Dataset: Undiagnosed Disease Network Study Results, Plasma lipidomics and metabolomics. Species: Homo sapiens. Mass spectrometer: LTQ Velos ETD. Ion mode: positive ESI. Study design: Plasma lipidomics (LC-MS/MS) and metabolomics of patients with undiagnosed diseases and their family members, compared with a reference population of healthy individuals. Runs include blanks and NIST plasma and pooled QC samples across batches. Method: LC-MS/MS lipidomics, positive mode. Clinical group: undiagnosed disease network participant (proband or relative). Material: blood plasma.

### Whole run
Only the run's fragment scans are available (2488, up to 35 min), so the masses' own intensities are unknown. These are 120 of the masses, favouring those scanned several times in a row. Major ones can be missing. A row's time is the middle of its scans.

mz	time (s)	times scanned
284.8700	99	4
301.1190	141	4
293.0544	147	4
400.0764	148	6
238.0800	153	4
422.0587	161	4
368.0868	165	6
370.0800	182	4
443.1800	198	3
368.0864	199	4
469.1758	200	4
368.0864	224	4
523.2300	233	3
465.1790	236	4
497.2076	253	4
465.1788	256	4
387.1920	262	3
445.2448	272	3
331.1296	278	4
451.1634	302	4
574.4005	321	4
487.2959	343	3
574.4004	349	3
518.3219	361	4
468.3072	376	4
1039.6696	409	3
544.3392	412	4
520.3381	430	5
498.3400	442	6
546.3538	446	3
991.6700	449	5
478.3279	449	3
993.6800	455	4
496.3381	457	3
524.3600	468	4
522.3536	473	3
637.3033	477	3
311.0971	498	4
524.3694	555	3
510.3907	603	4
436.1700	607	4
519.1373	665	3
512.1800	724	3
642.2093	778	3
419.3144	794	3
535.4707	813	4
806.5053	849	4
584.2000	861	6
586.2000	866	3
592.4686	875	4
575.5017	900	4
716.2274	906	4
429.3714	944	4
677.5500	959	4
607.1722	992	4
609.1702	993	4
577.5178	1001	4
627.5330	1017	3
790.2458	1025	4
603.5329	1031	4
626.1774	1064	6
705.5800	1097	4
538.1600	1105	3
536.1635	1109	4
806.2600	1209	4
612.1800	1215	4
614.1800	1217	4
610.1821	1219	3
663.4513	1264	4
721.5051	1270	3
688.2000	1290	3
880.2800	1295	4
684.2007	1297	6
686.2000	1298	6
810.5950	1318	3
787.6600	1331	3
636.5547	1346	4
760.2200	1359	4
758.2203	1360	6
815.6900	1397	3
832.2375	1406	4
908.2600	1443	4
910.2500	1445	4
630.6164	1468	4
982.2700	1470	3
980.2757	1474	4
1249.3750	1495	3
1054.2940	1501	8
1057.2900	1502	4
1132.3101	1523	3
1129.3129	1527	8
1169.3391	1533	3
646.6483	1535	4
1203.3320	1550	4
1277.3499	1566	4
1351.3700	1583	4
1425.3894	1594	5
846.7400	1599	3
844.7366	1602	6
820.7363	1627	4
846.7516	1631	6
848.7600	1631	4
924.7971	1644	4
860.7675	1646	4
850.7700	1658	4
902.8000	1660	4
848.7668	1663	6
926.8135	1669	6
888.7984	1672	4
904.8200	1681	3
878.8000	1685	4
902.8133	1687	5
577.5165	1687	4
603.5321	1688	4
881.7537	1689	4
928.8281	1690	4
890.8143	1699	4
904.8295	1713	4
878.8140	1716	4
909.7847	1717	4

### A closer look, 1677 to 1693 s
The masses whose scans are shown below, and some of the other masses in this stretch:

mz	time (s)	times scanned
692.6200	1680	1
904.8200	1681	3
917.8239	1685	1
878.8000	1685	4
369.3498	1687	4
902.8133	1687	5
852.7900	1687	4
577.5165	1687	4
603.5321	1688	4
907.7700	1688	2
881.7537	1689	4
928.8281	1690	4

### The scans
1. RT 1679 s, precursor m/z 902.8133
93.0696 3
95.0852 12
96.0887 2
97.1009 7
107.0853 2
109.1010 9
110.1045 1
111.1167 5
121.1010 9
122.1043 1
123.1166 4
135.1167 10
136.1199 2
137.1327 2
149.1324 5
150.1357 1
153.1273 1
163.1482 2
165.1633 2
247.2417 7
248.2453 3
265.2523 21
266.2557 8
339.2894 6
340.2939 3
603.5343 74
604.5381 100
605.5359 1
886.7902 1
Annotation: triacylglycerol; TG 54:3; C57H104O6; [M+NH4]+. Only the total of carbons and double bonds is known.
Peak formulas, by exact mass:
  95.0852 C7H11+
  97.1009 C7H13+
  109.1010 C8H13+
  111.1167 C8H15+
  121.1010 C9H13+
  123.1166 C9H15+
  135.1167 C10H15+
  149.1324 C11H17+
  247.2417 C18H31+
  265.2523 C18H33O+
  339.2894 C21H39O3+
  603.5343 C39H71O4+

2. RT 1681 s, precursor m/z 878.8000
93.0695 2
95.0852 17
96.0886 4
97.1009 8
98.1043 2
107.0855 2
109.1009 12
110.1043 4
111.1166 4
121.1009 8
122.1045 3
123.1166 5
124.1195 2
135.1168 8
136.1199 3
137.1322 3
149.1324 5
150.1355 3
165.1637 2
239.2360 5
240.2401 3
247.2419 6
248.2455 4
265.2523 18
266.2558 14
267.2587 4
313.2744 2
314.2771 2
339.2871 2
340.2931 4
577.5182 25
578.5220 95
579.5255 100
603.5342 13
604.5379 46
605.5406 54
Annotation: Low-mass fragments fit 135.1168 C10H15+, 123.1166 C9H15+, 121.1009 C9H13+, 109.1009 C8H13+, 97.1009 C7H13+, 95.0852 C7H11+. No formula scored well. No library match.

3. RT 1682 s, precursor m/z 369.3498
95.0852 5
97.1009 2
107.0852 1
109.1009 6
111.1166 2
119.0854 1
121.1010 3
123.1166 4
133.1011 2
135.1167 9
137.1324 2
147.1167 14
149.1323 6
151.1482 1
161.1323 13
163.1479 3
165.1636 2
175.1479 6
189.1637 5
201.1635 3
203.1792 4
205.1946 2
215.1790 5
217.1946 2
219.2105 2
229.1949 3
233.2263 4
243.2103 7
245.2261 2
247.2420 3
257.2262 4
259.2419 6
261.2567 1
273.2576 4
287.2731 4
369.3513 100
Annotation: Composition C27H45+; not identified further.
Peak formulas, by exact mass:
  95.0852 C7H11+
  97.1009 C7H13+
  107.0852 C8H11+
  109.1009 C8H13+
  111.1166 C8H15+
  119.0854 C9H11+
  121.1010 C9H13+
  123.1166 C9H15+
  133.1011 C10H13+
  135.1167 C10H15+
  137.1324 C10H17+
  147.1167 C11H15+
  149.1323 C11H17+
  151.1482 C11H19+
  161.1323 C12H17+
  163.1479 C12H19+
  165.1636 C12H21+
  175.1479 C13H19+ (C14H26 lost)
  189.1637 C14H21+ (C13H24 lost)
  201.1635 C15H21+ (C12H24 lost)
  203.1792 C15H23+ (C12H22 lost)
  205.1946 C15H25+ (C12H20 lost)
  215.1790 C16H23+ (C11H22 lost)
  217.1946 C16H25+ (C11H20 lost)
  219.2105 C16H27+ (C11H18 lost)
  229.1949 C17H25+ (C10H20 lost)
  233.2263 C17H29+ (C10H16 lost)
  243.2103 C18H27+ (C9H18 lost)
  245.2261 C18H29+ (C9H16 lost)
  247.2420 C18H31+ (C9H14 lost)
  257.2262 C19H29+ (C8H16 lost)
  259.2419 C19H31+ (C8H14 lost)
  261.2567 C19H33+ (C8H12 lost)
  273.2576 C20H33+ (C7H12 lost)
  287.2731 C21H35+ (C6H10 lost)
  369.3513 C27H45+ (precursor)

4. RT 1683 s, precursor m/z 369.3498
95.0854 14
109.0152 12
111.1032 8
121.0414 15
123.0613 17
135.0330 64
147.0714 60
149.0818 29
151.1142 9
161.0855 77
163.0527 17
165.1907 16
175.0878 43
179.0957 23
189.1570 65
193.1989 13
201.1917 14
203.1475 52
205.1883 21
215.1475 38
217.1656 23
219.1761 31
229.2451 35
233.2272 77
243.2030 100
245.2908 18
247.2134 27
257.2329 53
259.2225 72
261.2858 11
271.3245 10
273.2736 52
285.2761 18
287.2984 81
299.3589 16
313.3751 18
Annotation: Composition C27H45+; not identified further. A better scan would help confirm this. Some main peaks are unassigned, so the spectrum may be mixed.

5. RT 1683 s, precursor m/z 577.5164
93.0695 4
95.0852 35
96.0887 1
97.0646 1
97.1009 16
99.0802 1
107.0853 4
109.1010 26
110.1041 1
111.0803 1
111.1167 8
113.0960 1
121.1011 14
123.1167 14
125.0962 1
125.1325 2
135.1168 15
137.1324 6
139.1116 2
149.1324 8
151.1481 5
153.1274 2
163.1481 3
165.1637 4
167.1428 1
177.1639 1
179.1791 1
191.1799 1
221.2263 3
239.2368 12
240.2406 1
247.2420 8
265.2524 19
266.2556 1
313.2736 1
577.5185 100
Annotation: Composition C37H69O4+; not identified further. Class: Glycerolipids.
Peak formulas, by exact mass:
  93.0695 C7H9+
  95.0852 C7H11+
  97.1009 C7H13+
  107.0853 C8H11+
  109.1010 C8H13+
  111.1167 C8H15+
  121.1011 C9H13+
  123.1167 C9H15+
  125.1325 C9H17+
  135.1168 C10H15+
  137.1324 C10H17+
  139.1116 C9H15O+
  149.1324 C11H17+
  151.1481 C11H19+
  153.1274 C10H17O+
  163.1481 C12H19+
  165.1637 C12H21+
  221.2263 C16H29+
  239.2368 C16H31O+
  247.2420 C18H31+
  265.2524 C18H33O+
  577.5185 C37H69O4+ (precursor)

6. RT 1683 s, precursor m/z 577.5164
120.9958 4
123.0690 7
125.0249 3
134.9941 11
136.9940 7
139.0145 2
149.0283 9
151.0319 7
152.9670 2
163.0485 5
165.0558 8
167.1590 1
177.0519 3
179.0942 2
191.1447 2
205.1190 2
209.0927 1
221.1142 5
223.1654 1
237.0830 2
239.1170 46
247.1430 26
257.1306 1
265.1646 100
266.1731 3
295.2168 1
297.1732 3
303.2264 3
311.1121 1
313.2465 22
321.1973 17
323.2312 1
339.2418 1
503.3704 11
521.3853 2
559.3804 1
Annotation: Composition C37H69O4+; not identified further. A better scan would help confirm this. Some main peaks are unassigned, so the spectrum may be mixed.

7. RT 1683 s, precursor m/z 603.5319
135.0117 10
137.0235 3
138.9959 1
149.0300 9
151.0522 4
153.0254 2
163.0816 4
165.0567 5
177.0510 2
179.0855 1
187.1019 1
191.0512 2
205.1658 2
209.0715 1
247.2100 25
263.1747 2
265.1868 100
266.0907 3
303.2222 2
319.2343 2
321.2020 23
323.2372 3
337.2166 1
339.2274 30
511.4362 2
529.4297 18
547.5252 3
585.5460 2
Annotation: Tentative composition C39H71O4+. A better scan would help confirm this. Some main peaks are unassigned, so the spectrum may be mixed.

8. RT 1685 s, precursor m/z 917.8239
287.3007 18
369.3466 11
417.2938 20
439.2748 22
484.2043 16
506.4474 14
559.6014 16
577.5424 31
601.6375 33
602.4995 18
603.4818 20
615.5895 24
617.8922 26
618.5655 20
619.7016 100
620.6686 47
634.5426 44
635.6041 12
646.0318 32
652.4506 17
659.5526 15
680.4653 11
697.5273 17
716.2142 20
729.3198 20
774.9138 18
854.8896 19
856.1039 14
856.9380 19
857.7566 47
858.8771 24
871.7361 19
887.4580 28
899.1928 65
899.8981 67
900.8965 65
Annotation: Tentative composition C57H109N2O6+. A better scan would help confirm this.

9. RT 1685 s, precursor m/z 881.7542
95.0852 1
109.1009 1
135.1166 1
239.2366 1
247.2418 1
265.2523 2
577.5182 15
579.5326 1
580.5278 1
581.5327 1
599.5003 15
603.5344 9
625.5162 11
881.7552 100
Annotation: Ion C55H102NaO6+, likely [M+Na]+ of C55H102O6; structure open. Class: Glycerolipids.
Peak formulas, by exact mass:
  95.0852 C7H11+
  109.1009 C8H13+
  239.2366 C16H31O+
  265.2523 C18H33O+
  577.5182 C37H69O4+
  599.5003 C37H68NaO4+
  603.5344 C39H71O4+
  625.5162 C39H70NaO4+
  881.7552 C55H102NaO6+ (precursor)

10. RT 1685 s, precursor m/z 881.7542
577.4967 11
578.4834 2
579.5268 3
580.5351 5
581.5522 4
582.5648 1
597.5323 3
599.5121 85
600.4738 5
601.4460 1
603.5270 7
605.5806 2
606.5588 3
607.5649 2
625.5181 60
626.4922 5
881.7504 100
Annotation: Tentative composition C55H102NaO6+.

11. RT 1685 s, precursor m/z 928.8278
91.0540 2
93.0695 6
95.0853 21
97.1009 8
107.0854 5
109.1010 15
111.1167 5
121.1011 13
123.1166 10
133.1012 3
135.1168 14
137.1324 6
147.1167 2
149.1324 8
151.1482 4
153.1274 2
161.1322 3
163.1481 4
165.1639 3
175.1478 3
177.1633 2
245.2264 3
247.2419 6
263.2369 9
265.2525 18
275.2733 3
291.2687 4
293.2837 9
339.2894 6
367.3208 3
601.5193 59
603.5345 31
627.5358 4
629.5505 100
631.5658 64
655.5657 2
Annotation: Lipid: TG 56:4 (C59H106O6, [M+NH4]+).
Peak formulas, by exact mass:
  93.0695 C7H9+
  95.0853 C7H11+
  97.1009 C7H13+
  107.0854 C8H11+
  109.1010 C8H13+
  111.1167 C8H15+
  121.1011 C9H13+
  123.1166 C9H15+
  135.1168 C10H15+
  137.1324 C10H17+
  149.1324 C11H17+
  163.1481 C12H19+
  247.2419 C18H31+
  263.2369 C18H31O+
  265.2525 C18H33O+
  291.2687 C20H35O+
  293.2837 C20H37O+
  339.2894 C21H39O3+
  601.5193 C39H69O4+
  603.5345 C39H71O4+
  627.5358 C41H71O4+
  629.5505 C41H73O4+
  631.5658 C41H75O4+

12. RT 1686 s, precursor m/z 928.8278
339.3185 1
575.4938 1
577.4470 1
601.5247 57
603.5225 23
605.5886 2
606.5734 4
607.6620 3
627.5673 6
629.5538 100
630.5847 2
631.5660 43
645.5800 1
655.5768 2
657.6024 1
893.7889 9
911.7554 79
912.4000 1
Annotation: Composition C59H110NO6+; not identified further.

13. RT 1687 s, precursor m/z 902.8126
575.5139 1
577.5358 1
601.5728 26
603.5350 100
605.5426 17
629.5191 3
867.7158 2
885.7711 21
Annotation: Level 3: TG 54:3 | C57H104O6 | [M+NH4]+.
Peak formulas, by exact mass:
  603.5350 C39H71O4+

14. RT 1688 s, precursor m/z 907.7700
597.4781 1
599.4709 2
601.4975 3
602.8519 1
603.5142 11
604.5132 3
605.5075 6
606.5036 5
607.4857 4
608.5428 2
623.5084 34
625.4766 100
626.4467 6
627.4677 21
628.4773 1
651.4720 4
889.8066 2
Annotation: Comes out with scan 1, and together they fit one molecule, C57H104O6, as [M+NH4]+ there and [M+Na]+ here. So this ion is probably C57H104NaO6+.

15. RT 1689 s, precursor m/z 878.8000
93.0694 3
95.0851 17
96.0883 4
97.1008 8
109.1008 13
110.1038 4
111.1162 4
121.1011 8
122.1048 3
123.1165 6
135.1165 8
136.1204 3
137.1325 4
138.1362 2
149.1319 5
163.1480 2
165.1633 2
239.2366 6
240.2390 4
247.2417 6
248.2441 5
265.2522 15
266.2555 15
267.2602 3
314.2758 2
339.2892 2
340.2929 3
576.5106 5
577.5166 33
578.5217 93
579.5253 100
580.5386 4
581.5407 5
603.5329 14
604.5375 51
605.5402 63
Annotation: Low-mass fragments fit 135.1165 C10H15+, 123.1165 C9H15+, 121.1011 C9H13+, 109.1008 C8H13+, 97.1008 C7H13+, 95.0851 C7H11+. No formula scored well. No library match.

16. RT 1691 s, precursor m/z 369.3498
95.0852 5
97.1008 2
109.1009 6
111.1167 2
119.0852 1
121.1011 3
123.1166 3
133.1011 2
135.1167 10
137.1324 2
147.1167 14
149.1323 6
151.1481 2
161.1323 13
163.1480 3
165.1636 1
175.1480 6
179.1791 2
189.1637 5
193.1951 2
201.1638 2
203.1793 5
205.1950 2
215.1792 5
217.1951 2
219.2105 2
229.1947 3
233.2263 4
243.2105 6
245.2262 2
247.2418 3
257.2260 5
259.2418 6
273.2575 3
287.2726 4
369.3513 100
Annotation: Composition C27H45+; not identified further.
Peak formulas, by exact mass:
  95.0852 C7H11+
  97.1008 C7H13+
  109.1009 C8H13+
  111.1167 C8H15+
  119.0852 C9H11+
  121.1011 C9H13+
  123.1166 C9H15+
  133.1011 C10H13+
  135.1167 C10H15+
  137.1324 C10H17+
  147.1167 C11H15+
  149.1323 C11H17+
  151.1481 C11H19+
  161.1323 C12H17+
  163.1480 C12H19+
  165.1636 C12H21+
  175.1480 C13H19+ (C14H26 lost)
  179.1791 C13H23+ (C14H22 lost)
  189.1637 C14H21+ (C13H24 lost)
  193.1951 C14H25+ (C13H20 lost)
  201.1638 C15H21+ (C12H24 lost)
  203.1793 C15H23+ (C12H22 lost)
  205.1950 C15H25+ (C12H20 lost)
  215.1792 C16H23+ (C11H22 lost)
  217.1951 C16H25+ (C11H20 lost)
  219.2105 C16H27+ (C11H18 lost)
  229.1947 C17H25+ (C10H20 lost)
  233.2263 C17H29+ (C10H16 lost)
  243.2105 C18H27+ (C9H18 lost)
  245.2262 C18H29+ (C9H16 lost)
  247.2418 C18H31+ (C9H14 lost)
  257.2260 C19H29+ (C8H16 lost)
  259.2418 C19H31+ (C8H14 lost)
  273.2575 C20H33+ (C7H12 lost)
  287.2726 C21H35+ (C6H10 lost)
  369.3513 C27H45+ (precursor)

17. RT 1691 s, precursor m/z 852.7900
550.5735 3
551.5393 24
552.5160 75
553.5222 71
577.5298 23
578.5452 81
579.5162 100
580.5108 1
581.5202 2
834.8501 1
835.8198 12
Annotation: Composition C53H104NO6+; not identified further. What was isolated is the M+2 isotope of that ion.

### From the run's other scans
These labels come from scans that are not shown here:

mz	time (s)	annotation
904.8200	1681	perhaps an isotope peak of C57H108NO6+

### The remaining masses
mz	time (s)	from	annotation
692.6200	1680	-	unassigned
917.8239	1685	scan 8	tentatively C57H109N2O6+
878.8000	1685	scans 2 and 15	unassigned
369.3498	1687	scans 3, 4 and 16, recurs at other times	C27H45+ (perhaps background, or a peak's tail)
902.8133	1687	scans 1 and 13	TG 54:3, C57H104O6 [M+NH4]+
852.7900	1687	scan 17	perhaps an isotope peak of C53H104NO6+
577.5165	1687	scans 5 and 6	C37H69O4+
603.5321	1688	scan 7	tentatively C39H71O4+ (the spectrum may be mixed)
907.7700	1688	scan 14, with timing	probably [M+Na]+ of the molecule that gives 902.8133 (TG 54:3)
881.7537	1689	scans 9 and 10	probably C55H102O6 [M+Na]+
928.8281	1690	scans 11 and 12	TG 56:4, C59H106O6 [M+NH4]+

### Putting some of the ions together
- At 1687 s, 2 masses probably come from one molecule, TG 54:3 (C57H104O6): 902.8133 [M+NH4]+ and 907.7700 [M+Na]+.